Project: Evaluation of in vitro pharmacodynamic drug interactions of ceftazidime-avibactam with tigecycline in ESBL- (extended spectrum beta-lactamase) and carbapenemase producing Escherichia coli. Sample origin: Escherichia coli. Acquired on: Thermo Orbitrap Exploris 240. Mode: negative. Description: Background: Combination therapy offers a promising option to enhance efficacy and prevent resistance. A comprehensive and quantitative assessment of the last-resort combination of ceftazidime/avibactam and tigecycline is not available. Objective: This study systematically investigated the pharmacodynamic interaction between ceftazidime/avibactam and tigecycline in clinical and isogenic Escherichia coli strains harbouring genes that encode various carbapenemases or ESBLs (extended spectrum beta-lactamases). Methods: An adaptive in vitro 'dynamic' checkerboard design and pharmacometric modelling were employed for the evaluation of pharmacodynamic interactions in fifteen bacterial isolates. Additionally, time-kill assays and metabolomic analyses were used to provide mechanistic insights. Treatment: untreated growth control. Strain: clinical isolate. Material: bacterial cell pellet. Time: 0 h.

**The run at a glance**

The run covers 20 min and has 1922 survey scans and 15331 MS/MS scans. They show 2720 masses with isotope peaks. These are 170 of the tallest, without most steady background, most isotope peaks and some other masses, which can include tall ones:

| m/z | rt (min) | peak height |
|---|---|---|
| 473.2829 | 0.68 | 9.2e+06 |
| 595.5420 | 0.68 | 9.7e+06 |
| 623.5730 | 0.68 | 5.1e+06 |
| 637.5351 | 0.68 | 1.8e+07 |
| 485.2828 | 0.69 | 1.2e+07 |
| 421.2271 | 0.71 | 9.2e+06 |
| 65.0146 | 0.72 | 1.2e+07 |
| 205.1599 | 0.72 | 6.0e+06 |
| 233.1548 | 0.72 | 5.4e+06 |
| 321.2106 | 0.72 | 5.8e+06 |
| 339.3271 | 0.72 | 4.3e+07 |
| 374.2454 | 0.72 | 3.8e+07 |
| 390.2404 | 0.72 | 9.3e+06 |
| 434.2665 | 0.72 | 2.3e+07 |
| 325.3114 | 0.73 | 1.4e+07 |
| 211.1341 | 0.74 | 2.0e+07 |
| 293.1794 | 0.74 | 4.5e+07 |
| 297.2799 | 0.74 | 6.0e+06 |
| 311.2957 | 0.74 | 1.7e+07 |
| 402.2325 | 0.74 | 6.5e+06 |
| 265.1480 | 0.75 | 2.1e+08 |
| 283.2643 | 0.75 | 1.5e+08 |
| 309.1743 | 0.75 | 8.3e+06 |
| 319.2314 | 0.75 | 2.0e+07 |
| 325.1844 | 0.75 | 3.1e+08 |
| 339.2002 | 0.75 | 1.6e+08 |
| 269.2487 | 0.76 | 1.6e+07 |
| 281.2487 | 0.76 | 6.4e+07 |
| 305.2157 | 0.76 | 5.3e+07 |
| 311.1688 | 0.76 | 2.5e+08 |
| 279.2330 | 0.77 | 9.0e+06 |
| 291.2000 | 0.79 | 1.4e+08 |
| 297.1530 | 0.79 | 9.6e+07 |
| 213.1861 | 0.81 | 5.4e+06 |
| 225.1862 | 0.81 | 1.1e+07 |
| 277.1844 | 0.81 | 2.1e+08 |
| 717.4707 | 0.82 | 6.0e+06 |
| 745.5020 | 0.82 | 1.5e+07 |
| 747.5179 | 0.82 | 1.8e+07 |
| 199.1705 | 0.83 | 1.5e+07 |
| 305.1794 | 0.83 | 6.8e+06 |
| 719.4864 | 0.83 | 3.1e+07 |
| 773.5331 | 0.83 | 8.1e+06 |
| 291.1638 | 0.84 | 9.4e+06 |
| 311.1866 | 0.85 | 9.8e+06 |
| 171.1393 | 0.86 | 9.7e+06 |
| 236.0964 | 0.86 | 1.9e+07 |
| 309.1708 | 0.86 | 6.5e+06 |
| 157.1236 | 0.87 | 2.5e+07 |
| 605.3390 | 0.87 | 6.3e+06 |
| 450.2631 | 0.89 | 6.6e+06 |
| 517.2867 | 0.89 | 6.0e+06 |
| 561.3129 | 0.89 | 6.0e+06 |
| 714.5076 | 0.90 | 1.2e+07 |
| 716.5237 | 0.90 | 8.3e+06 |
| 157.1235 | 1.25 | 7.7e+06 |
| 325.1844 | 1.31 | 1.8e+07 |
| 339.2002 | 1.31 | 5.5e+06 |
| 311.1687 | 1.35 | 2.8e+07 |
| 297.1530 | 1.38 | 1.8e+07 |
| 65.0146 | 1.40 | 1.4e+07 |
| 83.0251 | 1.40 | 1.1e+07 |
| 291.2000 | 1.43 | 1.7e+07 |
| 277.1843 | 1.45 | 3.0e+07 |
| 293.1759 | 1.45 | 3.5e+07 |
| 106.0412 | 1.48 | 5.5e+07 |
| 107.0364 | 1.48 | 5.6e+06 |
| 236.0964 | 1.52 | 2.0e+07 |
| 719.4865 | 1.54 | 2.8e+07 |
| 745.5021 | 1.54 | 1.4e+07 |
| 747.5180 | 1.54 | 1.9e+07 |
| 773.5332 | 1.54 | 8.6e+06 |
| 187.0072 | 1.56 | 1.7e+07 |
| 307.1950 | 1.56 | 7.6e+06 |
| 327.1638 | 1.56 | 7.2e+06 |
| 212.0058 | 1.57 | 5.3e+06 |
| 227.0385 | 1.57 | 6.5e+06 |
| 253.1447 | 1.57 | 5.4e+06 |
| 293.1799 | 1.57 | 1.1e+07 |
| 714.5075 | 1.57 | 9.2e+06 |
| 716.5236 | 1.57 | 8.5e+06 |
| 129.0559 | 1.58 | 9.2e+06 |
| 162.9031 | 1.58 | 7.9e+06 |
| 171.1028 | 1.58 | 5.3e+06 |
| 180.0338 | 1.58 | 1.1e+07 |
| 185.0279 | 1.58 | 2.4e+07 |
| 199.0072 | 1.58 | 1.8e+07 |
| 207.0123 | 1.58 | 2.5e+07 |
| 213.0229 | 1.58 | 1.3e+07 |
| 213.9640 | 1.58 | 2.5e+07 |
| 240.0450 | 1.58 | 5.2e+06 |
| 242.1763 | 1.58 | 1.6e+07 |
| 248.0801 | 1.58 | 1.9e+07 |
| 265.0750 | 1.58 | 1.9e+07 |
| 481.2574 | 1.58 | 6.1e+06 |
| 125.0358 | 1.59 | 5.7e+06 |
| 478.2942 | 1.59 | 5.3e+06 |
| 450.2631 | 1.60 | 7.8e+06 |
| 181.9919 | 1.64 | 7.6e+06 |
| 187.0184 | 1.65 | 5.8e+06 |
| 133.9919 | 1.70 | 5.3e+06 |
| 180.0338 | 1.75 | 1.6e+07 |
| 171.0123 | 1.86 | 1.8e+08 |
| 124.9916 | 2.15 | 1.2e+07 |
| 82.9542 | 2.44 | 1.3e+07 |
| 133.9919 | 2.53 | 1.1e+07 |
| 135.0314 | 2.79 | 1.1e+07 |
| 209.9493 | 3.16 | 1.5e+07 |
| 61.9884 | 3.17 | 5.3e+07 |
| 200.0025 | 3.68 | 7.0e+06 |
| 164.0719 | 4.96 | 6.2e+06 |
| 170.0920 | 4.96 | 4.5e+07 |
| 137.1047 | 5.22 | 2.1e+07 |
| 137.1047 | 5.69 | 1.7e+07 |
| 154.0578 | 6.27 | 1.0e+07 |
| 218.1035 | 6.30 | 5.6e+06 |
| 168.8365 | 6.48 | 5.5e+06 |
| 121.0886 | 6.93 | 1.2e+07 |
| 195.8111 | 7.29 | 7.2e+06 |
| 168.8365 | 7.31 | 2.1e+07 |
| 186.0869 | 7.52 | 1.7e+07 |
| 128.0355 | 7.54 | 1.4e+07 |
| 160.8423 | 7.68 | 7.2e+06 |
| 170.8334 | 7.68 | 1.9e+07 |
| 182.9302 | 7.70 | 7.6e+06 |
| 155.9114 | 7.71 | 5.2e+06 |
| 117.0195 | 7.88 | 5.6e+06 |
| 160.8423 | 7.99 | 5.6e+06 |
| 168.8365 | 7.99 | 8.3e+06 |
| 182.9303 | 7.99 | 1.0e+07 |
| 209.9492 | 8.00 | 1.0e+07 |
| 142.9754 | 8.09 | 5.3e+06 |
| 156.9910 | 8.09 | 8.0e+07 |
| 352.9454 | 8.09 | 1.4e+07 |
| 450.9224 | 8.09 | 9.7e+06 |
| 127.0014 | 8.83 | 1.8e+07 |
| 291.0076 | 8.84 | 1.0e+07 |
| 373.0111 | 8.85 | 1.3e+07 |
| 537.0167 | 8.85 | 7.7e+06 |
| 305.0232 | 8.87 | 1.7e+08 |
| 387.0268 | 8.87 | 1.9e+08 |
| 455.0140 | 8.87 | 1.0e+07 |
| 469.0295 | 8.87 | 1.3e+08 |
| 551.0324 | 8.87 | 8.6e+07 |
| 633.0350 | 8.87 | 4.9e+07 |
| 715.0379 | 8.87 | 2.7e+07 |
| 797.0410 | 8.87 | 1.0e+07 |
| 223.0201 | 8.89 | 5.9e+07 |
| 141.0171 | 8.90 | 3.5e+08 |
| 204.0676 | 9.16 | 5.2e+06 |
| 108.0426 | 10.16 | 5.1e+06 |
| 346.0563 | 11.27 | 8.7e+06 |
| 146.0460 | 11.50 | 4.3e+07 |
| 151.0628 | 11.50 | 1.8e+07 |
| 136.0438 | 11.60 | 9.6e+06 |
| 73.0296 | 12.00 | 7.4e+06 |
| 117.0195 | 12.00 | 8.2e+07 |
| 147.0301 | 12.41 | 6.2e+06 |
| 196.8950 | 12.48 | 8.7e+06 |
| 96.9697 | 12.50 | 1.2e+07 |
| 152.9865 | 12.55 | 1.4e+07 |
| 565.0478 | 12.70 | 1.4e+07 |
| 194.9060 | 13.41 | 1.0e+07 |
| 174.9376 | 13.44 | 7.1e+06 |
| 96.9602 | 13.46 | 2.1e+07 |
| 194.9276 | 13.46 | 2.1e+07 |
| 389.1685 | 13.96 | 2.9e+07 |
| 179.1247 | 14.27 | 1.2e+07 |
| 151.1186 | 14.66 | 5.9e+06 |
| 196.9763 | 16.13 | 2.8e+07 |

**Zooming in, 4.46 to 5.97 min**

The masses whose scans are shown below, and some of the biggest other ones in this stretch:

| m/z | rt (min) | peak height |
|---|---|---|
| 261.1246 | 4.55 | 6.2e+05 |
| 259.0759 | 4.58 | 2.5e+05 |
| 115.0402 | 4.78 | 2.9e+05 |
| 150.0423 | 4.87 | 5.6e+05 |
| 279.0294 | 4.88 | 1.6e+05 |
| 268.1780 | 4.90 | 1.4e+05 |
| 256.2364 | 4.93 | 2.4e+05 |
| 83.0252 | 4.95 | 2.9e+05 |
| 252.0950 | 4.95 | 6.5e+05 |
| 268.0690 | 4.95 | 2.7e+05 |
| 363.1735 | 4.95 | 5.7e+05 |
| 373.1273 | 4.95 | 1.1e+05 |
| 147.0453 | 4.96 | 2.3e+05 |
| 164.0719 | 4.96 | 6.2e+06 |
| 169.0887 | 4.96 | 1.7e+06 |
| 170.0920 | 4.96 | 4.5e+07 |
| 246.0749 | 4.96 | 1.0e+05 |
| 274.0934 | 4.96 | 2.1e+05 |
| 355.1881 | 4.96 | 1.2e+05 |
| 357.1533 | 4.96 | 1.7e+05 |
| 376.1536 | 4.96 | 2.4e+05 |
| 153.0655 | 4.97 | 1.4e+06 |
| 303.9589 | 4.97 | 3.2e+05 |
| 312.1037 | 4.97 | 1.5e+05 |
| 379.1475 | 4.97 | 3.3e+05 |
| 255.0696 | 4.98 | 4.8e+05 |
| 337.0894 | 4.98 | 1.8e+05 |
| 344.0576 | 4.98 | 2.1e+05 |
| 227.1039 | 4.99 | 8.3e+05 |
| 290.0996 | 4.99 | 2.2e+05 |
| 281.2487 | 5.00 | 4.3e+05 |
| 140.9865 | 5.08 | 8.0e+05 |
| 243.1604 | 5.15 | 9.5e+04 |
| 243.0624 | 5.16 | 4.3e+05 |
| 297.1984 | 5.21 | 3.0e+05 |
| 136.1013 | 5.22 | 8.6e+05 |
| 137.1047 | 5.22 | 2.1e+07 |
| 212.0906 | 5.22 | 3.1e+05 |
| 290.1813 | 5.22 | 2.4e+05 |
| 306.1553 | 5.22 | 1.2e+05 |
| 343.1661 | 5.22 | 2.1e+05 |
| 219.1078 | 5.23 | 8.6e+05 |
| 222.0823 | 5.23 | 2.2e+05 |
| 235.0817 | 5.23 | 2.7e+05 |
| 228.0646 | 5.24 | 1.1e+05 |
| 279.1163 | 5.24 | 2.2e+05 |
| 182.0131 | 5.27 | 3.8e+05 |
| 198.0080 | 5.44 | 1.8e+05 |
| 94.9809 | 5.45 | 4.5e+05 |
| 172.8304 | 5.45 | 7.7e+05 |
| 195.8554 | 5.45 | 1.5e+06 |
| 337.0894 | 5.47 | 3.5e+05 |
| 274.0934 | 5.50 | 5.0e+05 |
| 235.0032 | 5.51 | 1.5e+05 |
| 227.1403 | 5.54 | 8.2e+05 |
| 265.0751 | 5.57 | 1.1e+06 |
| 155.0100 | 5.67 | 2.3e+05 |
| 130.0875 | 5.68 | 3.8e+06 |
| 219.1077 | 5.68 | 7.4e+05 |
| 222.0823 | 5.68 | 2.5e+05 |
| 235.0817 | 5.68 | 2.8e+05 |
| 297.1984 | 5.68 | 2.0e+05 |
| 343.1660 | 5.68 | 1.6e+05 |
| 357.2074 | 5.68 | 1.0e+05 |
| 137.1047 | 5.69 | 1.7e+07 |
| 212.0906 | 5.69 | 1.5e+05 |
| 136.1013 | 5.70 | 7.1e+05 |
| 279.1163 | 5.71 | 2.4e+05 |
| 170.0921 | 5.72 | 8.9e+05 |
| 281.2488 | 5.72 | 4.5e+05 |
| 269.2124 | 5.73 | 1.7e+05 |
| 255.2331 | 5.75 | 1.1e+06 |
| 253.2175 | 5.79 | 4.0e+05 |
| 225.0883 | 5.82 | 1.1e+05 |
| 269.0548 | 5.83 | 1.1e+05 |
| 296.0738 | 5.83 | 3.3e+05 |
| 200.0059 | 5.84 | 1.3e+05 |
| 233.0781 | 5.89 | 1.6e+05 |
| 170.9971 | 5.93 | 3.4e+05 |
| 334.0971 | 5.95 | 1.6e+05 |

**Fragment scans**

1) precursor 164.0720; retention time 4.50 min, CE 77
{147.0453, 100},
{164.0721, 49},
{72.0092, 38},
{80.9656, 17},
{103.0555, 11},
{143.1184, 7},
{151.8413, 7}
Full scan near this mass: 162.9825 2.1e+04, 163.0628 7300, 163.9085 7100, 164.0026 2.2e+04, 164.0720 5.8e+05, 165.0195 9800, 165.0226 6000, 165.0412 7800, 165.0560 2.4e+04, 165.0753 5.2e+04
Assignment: Phenylalanine, NC(Cc1ccccc1)C(=O)O; C9H11NO2, [M-H]-. No standard was run.
Assigned peaks: 164.0721 precursor; 147.0453 C9H7O2- (loss of NH3); 103.0555 C8H7- (loss of CH3NO2); 72.0092 C2H2NO2- (loss of C7H8)
Structure candidates for C9H11NO2 [M-H]-, most likely first: Phenylalanine, NC(Cc1ccccc1)C(=O)O (0.95); none of these (0.05)

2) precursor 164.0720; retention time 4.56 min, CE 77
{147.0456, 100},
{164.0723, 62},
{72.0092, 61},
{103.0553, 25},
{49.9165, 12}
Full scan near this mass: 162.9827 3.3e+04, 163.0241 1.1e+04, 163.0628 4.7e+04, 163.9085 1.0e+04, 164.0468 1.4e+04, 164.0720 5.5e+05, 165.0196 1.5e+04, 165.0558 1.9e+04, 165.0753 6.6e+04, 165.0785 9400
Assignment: Phenylalanine, NC(Cc1ccccc1)C(=O)O; C9H11NO2, [M-H]-. No standard was run.
Assigned peaks: 164.0723 precursor; 147.0456 C9H7O2- (loss of NH3); 103.0553 C8H7- (loss of CH3NO2); 72.0092 C2H2NO2- (loss of C7H8)
Structure candidates for C9H11NO2 [M-H]-, most likely first: Phenylalanine, NC(Cc1ccccc1)C(=O)O (0.96); none of these (0.04)

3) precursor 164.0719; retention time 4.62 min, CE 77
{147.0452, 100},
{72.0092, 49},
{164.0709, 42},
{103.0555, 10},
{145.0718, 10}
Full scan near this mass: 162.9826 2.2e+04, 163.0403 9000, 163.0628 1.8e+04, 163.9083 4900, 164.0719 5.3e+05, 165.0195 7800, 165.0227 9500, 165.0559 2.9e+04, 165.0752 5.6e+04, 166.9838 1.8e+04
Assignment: Phenylalanine, NC(Cc1ccccc1)C(=O)O; C9H11NO2, [M-H]-. No standard was run. Likely class: Carboxylic acids and derivatives.
Assigned peaks: 164.0709 precursor; 147.0452 C9H7O2- (loss of NH3); 103.0555 C8H7- (loss of CH3NO2); 72.0092 C2H2NO2- (loss of C7H8)
Structure candidates for C9H11NO2 [M-H]-, most likely first: Phenylalanine, NC(Cc1ccccc1)C(=O)O (0.97); none of these (0.03)

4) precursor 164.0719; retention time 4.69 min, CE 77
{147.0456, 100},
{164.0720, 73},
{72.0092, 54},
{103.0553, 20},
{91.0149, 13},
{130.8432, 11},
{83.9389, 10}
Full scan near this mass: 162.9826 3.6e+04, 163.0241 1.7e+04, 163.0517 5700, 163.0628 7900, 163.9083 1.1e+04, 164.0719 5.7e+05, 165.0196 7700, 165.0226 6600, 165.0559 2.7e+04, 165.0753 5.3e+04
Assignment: Phenylalanine, NC(Cc1ccccc1)C(=O)O; C9H11NO2, [M-H]-. No standard was run.
Assigned peaks: 164.0720 precursor; 147.0456 C9H7O2- (loss of NH3); 103.0553 C8H7- (loss of CH3NO2); 72.0092 C2H2NO2- (loss of C7H8)
Structure candidates for C9H11NO2 [M-H]-, most likely first: Phenylalanine, NC(Cc1ccccc1)C(=O)O (0.95); none of these (0.05)

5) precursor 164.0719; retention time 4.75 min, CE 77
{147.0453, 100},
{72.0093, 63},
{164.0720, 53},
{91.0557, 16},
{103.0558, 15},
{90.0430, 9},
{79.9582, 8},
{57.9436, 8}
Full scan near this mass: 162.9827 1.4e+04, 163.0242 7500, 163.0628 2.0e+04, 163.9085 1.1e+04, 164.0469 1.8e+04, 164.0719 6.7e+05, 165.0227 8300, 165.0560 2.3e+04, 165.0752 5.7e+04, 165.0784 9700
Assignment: Phenylalanine, NC(Cc1ccccc1)C(=O)O; C9H11NO2, [M-H]-. No standard was run. Likely class: Carboxylic acids and derivatives.
Assigned peaks: 164.0720 precursor; 147.0453 C9H7O2- (loss of NH3); 103.0558 C8H7- (loss of CH3NO2); 91.0557 C7H7- (piece *Cc1ccccc1); 72.0093 C2H2NO2- (loss of C7H8)
Structure candidates for C9H11NO2 [M-H]-, most likely first: Phenylalanine, NC(Cc1ccccc1)C(=O)O (0.96); none of these (0.04)

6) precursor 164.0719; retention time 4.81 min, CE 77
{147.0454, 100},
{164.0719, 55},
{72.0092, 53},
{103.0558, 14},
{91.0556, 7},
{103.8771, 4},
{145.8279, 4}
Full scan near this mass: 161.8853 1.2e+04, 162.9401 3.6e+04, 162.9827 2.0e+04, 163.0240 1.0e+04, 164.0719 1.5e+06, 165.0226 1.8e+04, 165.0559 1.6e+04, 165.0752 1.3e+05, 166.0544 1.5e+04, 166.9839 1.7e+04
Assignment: Phenylalanine, NC(Cc1ccccc1)C(=O)O; C9H11NO2, [M-H]-. No standard was run.
Assigned peaks: 164.0719 precursor; 147.0454 C9H7O2- (loss of NH3); 103.0558 C8H7- (loss of CH3NO2); 91.0556 C7H7- (piece *Cc1ccccc1); 72.0092 C2H2NO2- (loss of C7H8)
Structure candidates for C9H11NO2 [M-H]-, most likely first: Phenylalanine, NC(Cc1ccccc1)C(=O)O (0.97); none of these (0.03)

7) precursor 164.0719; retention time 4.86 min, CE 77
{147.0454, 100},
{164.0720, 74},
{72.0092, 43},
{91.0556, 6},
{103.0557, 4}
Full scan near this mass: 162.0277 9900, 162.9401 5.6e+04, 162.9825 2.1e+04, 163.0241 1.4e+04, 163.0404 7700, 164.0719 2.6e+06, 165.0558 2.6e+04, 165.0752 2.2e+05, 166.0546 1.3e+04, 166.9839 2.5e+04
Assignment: Phenylalanine, NC(Cc1ccccc1)C(=O)O; C9H11NO2, [M-H]-. No standard was run.
Assigned peaks: 164.0720 precursor; 147.0454 C9H7O2- (loss of NH3); 103.0557 C8H7- (loss of CH3NO2); 91.0556 C7H7- (piece *Cc1ccccc1); 72.0092 C2H2NO2- (loss of C7H8)
Structure candidates for C9H11NO2 [M-H]-, most likely first: Phenylalanine, NC(Cc1ccccc1)C(=O)O (0.97); none of these (0.03)

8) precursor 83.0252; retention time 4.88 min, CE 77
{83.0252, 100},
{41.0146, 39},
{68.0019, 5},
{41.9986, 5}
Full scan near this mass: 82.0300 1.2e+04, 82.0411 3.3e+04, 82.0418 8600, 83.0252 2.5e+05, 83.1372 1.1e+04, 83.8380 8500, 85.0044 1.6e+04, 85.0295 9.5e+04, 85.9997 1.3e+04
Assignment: Likely formula C3H4N2O ([M-H]-, ion C3H3N2O-).
Assigned peaks: 83.0252 precursor; 68.0019 C2N2O-•; 41.9986 CNO- (loss of C2H3N)
Structure candidates for C3H4N2O [M-H]-, most likely first: N-cyanoacetamide, CC(=O)NC#N (0.30); none of these (0.70)

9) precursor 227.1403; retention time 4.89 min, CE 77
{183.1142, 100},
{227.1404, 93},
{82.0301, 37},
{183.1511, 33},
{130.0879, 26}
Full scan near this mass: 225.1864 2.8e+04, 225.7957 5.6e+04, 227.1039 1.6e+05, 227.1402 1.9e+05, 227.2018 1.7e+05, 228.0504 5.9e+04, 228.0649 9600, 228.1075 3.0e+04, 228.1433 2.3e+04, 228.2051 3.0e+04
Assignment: The ion is C11H19N2O3-.
Assigned peaks: 227.1404 precursor; 183.1511 C10H19N2O- (loss of CO2); 183.1142 C9H15N2O2- (loss of C2H4O); 130.0879 C6H12NO2- (loss of C5H7NO); 82.0301 C4H4NO-

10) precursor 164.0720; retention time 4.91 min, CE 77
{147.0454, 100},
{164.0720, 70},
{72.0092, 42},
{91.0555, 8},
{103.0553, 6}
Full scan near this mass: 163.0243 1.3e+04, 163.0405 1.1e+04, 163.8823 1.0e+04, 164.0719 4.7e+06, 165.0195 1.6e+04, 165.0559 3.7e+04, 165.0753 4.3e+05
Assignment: Phenylalanine, NC(Cc1ccccc1)C(=O)O; C9H11NO2, [M-H]-. No standard was run. Likely class: Carboxylic acids and derivatives.
Assigned peaks: 164.0720 precursor; 147.0454 C9H7O2- (loss of NH3); 103.0553 C8H7- (loss of CH3NO2); 91.0555 C7H7- (piece *Cc1ccccc1); 72.0092 C2H2NO2- (loss of C7H8)
Structure candidates for C9H11NO2 [M-H]-, most likely first: Phenylalanine, NC(Cc1ccccc1)C(=O)O (0.97); none of these (0.03)

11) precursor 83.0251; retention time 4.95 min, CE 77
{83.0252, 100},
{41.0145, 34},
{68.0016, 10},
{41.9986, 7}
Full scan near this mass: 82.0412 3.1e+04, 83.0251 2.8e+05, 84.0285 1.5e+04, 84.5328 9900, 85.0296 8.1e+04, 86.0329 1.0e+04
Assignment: Likely formula C3H4N2O ([M-H]-, ion C3H3N2O-).
Assigned peaks: 83.0252 precursor; 68.0016 C2N2O-•; 41.9986 CNO- (loss of C2H3N)
Structure candidates for C3H4N2O [M-H]-, most likely first: N-cyanoacetamide, CC(=O)NC#N (0.30); none of these (0.70)

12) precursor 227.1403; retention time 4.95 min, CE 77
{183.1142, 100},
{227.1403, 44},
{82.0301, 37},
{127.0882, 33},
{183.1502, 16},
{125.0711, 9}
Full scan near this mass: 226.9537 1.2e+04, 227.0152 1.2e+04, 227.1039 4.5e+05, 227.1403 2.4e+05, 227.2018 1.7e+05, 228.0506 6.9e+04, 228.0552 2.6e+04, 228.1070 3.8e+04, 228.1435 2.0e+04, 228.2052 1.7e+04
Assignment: The ion is C11H19N2O3-.
Assigned peaks: 227.1403 precursor; 183.1502 C10H19N2O- (loss of CO2); 183.1142 C9H15N2O2- (loss of C2H4O); 127.0882 C6H11N2O-; 82.0301 C4H4NO-

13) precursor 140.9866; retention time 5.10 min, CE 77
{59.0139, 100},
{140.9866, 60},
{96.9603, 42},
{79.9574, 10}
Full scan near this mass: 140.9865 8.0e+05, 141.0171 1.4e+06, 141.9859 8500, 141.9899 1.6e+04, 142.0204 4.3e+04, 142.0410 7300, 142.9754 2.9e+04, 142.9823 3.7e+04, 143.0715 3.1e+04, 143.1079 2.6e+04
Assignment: [M-H]- of C2H6O5S; best candidate, uncertain: 2-hydroxyethyl hydrogen sulfate, O=S(=O)(O)OCCO. The spectrum may be mixed.
Assigned peaks: 140.9866 precursor; 96.9603 HO4S- (loss of C2H4O); 59.0139 C2H3O2- (loss of H2O3S)
Structure candidates for C2H6O5S [M-H]-, most likely first: 2-hydroxyethyl hydrogen sulfate, O=S(=O)(O)OCCO (0.68); none of these (0.32)

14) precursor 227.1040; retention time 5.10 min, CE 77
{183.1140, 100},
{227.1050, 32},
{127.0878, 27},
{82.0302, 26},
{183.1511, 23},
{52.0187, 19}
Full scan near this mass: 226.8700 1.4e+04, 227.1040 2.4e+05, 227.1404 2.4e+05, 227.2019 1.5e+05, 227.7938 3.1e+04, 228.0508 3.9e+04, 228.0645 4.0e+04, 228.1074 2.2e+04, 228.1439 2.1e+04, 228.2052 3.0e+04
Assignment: Likely formula C10H16N2O4 ([M-H]-, ion C10H15N2O4-). The spectrum may be mixed.
Assigned peaks: 227.1050 precursor; 183.1140 C9H15N2O2- (loss of CO2); 127.0878 C6H11N2O-; 82.0302 C4H4NO-; 52.0187 C3H2N-
Structure candidates for C10H16N2O4 [M-H]-, most likely first: Pyroglutamylvaline, CC(C)C(NC(=O)C1CCC(=O)N1)C(=O)O (0.13); CC(C)C(N)C(=O)N1C(=O)CCC1C(=O)O (0.08); none of these (0.79)

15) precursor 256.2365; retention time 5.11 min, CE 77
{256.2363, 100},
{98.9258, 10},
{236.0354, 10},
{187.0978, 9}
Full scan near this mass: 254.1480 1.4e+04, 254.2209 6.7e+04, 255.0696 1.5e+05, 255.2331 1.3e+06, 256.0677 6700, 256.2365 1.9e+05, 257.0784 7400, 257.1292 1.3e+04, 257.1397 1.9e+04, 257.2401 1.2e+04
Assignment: Ion formula probably C16H31O2-. What was isolated is the M+1 isotope of that ion.

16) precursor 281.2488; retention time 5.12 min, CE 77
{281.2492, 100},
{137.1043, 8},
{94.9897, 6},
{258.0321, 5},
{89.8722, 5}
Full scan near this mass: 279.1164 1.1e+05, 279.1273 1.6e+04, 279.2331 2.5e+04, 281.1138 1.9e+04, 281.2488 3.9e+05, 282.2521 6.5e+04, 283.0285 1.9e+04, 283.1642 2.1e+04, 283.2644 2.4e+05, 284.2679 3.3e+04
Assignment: The ion is C18H33O2-.

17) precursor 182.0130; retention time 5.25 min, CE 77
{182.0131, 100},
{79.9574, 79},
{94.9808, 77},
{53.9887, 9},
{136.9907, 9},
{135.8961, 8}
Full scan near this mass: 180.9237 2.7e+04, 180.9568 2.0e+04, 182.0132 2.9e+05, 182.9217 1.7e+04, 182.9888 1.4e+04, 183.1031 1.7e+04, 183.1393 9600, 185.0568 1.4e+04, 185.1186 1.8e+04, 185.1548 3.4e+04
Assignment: Likely formula C4H9NO5S ([M-H]-, ion C4H8NO5S-).
Assigned peaks: 182.0131 precursor; 136.9907 C3H5O4S- (loss of CH3NO); 94.9808 CH3O3S- (loss of C3H5NO2)

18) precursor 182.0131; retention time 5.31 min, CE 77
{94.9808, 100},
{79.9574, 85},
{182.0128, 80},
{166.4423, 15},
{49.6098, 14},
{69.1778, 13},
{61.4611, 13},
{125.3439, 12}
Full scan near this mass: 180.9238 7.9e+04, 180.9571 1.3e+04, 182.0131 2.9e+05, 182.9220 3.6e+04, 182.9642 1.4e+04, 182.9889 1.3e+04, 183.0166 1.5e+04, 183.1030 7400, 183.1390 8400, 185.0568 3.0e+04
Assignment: Likely formula C4H9NO5S ([M-H]-, ion C4H8NO5S-).
Assigned peaks: 182.0128 precursor; 94.9808 CH3O3S- (loss of C3H5NO2)

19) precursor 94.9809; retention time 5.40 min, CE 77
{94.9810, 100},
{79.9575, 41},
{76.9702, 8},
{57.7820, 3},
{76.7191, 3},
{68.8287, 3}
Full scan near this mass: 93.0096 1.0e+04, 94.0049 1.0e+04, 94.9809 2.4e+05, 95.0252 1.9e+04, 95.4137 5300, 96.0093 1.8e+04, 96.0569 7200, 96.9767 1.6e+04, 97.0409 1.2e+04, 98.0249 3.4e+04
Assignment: Likely formula CH4O3S ([M-H]-, ion CH3O3S-).
Assigned peaks: 94.9810 precursor; 76.9702 CHO2S- (loss of H2O)
Structure candidates for CH4O3S [M-H]-, most likely first: Methanesulfonic acid, CS(=O)(=O)O (0.46); O=[SH](O)=CO (0.03); none of these (0.51)

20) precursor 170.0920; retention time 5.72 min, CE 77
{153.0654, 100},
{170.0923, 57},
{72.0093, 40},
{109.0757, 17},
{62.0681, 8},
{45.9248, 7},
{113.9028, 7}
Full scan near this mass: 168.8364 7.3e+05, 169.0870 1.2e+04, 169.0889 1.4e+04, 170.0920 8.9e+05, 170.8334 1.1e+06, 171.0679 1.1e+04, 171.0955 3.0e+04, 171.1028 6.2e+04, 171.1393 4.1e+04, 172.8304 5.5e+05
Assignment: Precursor loses NH3 to 153.0654. Formula: undetermined. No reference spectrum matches.

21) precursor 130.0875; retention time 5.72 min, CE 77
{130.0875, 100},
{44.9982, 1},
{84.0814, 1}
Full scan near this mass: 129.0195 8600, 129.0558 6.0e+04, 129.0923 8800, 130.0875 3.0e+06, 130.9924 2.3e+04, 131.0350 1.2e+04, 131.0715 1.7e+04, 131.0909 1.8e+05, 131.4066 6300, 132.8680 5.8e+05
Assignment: The ion is C6H12NO2-. A better scan would help confirm this.
Assigned peaks: 130.0875 precursor; 84.0814 C5H10N- (loss of CH2O2); 44.9982 CHO2- (loss of C5H11N)

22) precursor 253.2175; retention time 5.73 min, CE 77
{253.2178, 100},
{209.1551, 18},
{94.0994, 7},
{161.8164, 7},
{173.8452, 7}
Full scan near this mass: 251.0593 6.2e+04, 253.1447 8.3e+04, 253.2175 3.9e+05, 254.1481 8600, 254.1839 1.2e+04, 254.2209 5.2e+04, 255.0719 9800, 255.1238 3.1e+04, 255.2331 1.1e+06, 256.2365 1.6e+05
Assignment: Tentatively the lipid FA 16:1 (C16H30O2, [M-H]-).

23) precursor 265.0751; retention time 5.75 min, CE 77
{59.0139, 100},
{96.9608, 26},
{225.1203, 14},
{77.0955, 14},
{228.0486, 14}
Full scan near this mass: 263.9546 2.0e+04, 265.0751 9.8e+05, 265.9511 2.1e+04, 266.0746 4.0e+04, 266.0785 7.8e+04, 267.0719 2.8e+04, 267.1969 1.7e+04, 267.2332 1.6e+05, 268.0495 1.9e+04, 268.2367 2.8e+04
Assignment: Ion formula probably C10H17O6S-.
Assigned peaks: 96.9608 HO4S-; 59.0139 C2H3O2-

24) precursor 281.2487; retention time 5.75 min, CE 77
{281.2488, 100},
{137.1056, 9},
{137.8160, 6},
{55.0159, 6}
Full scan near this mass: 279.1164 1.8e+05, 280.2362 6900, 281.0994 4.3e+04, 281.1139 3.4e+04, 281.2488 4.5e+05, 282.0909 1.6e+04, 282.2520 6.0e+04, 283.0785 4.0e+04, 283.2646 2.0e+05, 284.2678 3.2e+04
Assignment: Ion formula probably C18H33O2-.

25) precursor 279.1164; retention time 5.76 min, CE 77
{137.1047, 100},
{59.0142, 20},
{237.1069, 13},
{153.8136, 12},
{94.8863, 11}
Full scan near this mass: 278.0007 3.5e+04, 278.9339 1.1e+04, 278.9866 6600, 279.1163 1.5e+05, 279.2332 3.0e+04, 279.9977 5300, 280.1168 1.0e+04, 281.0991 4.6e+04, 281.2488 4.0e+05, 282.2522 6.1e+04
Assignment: Precursor loses C2H2O to 237.1069. Formula: undetermined. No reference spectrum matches.

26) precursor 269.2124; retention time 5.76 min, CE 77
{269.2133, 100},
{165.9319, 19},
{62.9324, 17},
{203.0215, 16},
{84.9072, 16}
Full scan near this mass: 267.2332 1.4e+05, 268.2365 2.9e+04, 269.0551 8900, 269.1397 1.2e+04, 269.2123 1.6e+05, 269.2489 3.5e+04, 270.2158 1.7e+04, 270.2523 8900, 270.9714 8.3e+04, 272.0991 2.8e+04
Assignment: The ion is C16H29O3-. A better scan would help confirm this.

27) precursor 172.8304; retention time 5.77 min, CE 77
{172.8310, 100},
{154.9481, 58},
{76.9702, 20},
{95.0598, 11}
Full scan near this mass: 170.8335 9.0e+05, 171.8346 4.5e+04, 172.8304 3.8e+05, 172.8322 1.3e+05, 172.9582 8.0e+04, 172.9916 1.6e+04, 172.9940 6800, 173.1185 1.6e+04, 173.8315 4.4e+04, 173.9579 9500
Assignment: Likely inorganic or metal-containing ion. A better scan would help confirm this.

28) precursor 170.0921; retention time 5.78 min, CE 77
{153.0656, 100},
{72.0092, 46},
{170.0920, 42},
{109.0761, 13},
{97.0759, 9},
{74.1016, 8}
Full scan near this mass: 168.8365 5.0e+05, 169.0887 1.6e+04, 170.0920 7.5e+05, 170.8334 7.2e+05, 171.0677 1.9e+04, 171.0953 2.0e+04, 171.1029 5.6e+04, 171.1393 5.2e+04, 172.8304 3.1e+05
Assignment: Precursor loses NH3 to 153.0656. Formula: undetermined. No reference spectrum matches.

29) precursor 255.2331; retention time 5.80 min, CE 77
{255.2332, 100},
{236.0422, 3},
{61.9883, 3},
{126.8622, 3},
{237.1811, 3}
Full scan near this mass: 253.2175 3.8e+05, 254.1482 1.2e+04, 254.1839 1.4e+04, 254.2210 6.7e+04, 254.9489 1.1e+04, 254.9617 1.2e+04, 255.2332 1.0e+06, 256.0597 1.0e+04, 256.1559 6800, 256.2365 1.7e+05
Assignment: The ion is C16H31O2-.

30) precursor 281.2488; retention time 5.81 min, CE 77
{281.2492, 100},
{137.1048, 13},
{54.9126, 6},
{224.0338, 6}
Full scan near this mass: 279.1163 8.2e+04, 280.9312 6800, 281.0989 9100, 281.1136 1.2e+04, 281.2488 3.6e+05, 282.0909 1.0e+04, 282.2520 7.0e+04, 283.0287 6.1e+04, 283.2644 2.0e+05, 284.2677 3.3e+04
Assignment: The ion is C18H33O2-.

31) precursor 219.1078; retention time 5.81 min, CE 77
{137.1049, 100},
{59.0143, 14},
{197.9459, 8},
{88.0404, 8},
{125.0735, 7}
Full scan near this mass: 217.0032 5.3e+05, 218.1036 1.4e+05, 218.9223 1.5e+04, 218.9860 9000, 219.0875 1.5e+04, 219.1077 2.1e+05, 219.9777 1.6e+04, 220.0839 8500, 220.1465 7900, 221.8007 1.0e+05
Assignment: Formula: undetermined. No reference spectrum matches.

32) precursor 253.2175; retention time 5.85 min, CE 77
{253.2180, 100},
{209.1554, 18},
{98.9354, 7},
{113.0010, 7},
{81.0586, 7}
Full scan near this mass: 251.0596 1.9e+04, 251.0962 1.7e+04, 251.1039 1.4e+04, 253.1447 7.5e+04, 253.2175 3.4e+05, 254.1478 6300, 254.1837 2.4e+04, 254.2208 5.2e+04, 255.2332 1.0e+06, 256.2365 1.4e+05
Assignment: Likely formula C16H30O2 ([M-H]-, ion C16H29O2-).

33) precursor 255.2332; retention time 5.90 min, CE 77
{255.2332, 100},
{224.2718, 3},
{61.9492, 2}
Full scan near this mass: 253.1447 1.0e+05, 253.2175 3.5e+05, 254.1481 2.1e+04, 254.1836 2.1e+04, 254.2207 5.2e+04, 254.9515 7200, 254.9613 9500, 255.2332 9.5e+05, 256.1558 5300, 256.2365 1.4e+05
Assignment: The ion is C16H31O2-. A better scan would help confirm this.

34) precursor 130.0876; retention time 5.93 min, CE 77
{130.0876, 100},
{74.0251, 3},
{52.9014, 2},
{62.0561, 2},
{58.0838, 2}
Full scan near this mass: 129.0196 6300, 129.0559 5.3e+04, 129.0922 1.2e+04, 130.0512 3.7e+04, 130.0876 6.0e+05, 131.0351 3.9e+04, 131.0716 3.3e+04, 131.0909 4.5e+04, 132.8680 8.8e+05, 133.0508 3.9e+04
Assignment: The ion is C6H12NO2-.

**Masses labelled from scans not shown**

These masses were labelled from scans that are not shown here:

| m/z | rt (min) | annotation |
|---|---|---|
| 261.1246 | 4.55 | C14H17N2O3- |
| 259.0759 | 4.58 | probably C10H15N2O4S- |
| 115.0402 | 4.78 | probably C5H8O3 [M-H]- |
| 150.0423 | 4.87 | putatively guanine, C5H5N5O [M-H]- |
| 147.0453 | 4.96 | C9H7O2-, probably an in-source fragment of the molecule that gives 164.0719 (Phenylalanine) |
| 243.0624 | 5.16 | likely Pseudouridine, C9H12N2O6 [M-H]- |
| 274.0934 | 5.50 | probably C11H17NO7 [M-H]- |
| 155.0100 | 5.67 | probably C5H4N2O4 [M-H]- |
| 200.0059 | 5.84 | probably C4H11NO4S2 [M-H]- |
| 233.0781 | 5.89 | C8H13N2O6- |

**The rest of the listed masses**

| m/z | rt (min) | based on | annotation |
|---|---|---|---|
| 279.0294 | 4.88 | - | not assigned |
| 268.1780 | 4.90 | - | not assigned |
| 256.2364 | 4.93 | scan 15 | perhaps an isotope peak of C16H31O2- |
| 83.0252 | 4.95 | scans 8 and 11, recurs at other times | probably C3H4N2O [M-H]- (perhaps background, or a peak's tail) |
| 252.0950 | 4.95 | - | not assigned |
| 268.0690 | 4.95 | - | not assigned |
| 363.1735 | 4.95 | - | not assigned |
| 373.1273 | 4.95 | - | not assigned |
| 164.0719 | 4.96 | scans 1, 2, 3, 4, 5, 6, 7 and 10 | Phenylalanine, C9H11NO2 [M-H]- |
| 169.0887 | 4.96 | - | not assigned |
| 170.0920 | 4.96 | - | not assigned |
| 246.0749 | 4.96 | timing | probably [M-H+CH3COONa]- of the molecule that gives 164.0719 (Phenylalanine) |
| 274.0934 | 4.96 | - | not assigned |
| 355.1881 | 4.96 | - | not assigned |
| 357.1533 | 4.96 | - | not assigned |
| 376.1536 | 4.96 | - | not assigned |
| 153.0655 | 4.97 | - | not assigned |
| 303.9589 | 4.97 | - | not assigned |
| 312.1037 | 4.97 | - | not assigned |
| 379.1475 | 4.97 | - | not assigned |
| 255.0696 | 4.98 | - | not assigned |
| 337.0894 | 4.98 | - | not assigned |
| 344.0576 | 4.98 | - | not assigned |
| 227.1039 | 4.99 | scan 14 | probably C10H16N2O4 [M-H]- (the spectrum may be mixed) |
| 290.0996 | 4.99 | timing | probably [M+NO3]- of the molecule that gives 227.1039 (C10H16N2O4) |
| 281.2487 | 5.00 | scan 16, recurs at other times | probably C18H33O2- (perhaps background, or a peak's tail) |
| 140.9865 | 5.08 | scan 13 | tentatively 2-hydroxyethyl hydrogen sulfate, C2H6O5S [M-H]- (the spectrum may be mixed), usually a lab contaminant |
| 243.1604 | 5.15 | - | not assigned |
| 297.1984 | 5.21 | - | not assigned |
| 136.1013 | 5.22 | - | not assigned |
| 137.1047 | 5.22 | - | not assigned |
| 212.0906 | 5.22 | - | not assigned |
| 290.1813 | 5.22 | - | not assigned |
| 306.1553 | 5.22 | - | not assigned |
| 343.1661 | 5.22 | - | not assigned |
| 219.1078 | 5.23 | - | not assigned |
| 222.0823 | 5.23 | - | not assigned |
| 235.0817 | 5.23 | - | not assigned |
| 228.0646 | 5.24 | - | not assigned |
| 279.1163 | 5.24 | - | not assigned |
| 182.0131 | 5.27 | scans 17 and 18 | probably C4H9NO5S [M-H]- |
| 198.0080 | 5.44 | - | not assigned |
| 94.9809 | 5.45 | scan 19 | probably CH4O3S [M-H]- |
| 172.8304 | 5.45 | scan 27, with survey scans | probably an isotope peak of 170.8335 |
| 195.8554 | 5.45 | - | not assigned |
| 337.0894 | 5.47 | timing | probably [M+NO3]- of the molecule that gives 274.0934 (C11H17NO7) |
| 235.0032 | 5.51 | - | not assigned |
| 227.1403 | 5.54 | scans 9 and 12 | C11H19N2O3- |
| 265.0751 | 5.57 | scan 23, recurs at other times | tentatively C10H17O6S- (perhaps background, or a peak's tail) |
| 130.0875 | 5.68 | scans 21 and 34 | probably C6H12NO2- |
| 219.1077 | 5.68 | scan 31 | not assigned |
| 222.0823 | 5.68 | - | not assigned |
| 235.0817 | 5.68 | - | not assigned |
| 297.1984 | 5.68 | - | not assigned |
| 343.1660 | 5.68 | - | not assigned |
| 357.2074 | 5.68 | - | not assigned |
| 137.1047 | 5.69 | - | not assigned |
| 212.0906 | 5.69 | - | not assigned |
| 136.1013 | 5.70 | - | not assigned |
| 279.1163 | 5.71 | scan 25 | not assigned |
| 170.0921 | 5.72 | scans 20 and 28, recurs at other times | not assigned (perhaps background, or a peak's tail) |
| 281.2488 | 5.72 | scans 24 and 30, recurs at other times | tentatively C18H33O2- (perhaps background, or a peak's tail) |
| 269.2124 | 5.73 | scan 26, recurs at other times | probably C16H29O3- (perhaps background, or a peak's tail) |
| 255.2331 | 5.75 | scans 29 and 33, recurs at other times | probably C16H31O2- (perhaps background, or a peak's tail) |
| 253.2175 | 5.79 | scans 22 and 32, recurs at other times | tentatively FA 16:1, C16H30O2 [M-H]- (perhaps background, or a peak's tail) |
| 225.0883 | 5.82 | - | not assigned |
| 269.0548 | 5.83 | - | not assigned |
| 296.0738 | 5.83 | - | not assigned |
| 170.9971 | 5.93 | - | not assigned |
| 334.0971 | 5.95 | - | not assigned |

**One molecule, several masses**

- At 4.96 min, 3 masses probably come from one molecule, Phenylalanine (C9H11NO2): 164.0719 [M-H]-, 246.0749 [M-H+CH3COONa]- and 147.0453 fragment.
- At 4.99 min, 2 masses probably come from one molecule, C10H16N2O4: 227.1039 [M-H]- and 290.0996 [M+NO3]-.
- At 5.50 min, 2 masses probably come from one molecule, C11H17NO7: 274.0934 [M-H]- and 337.0894 [M+NO3]-.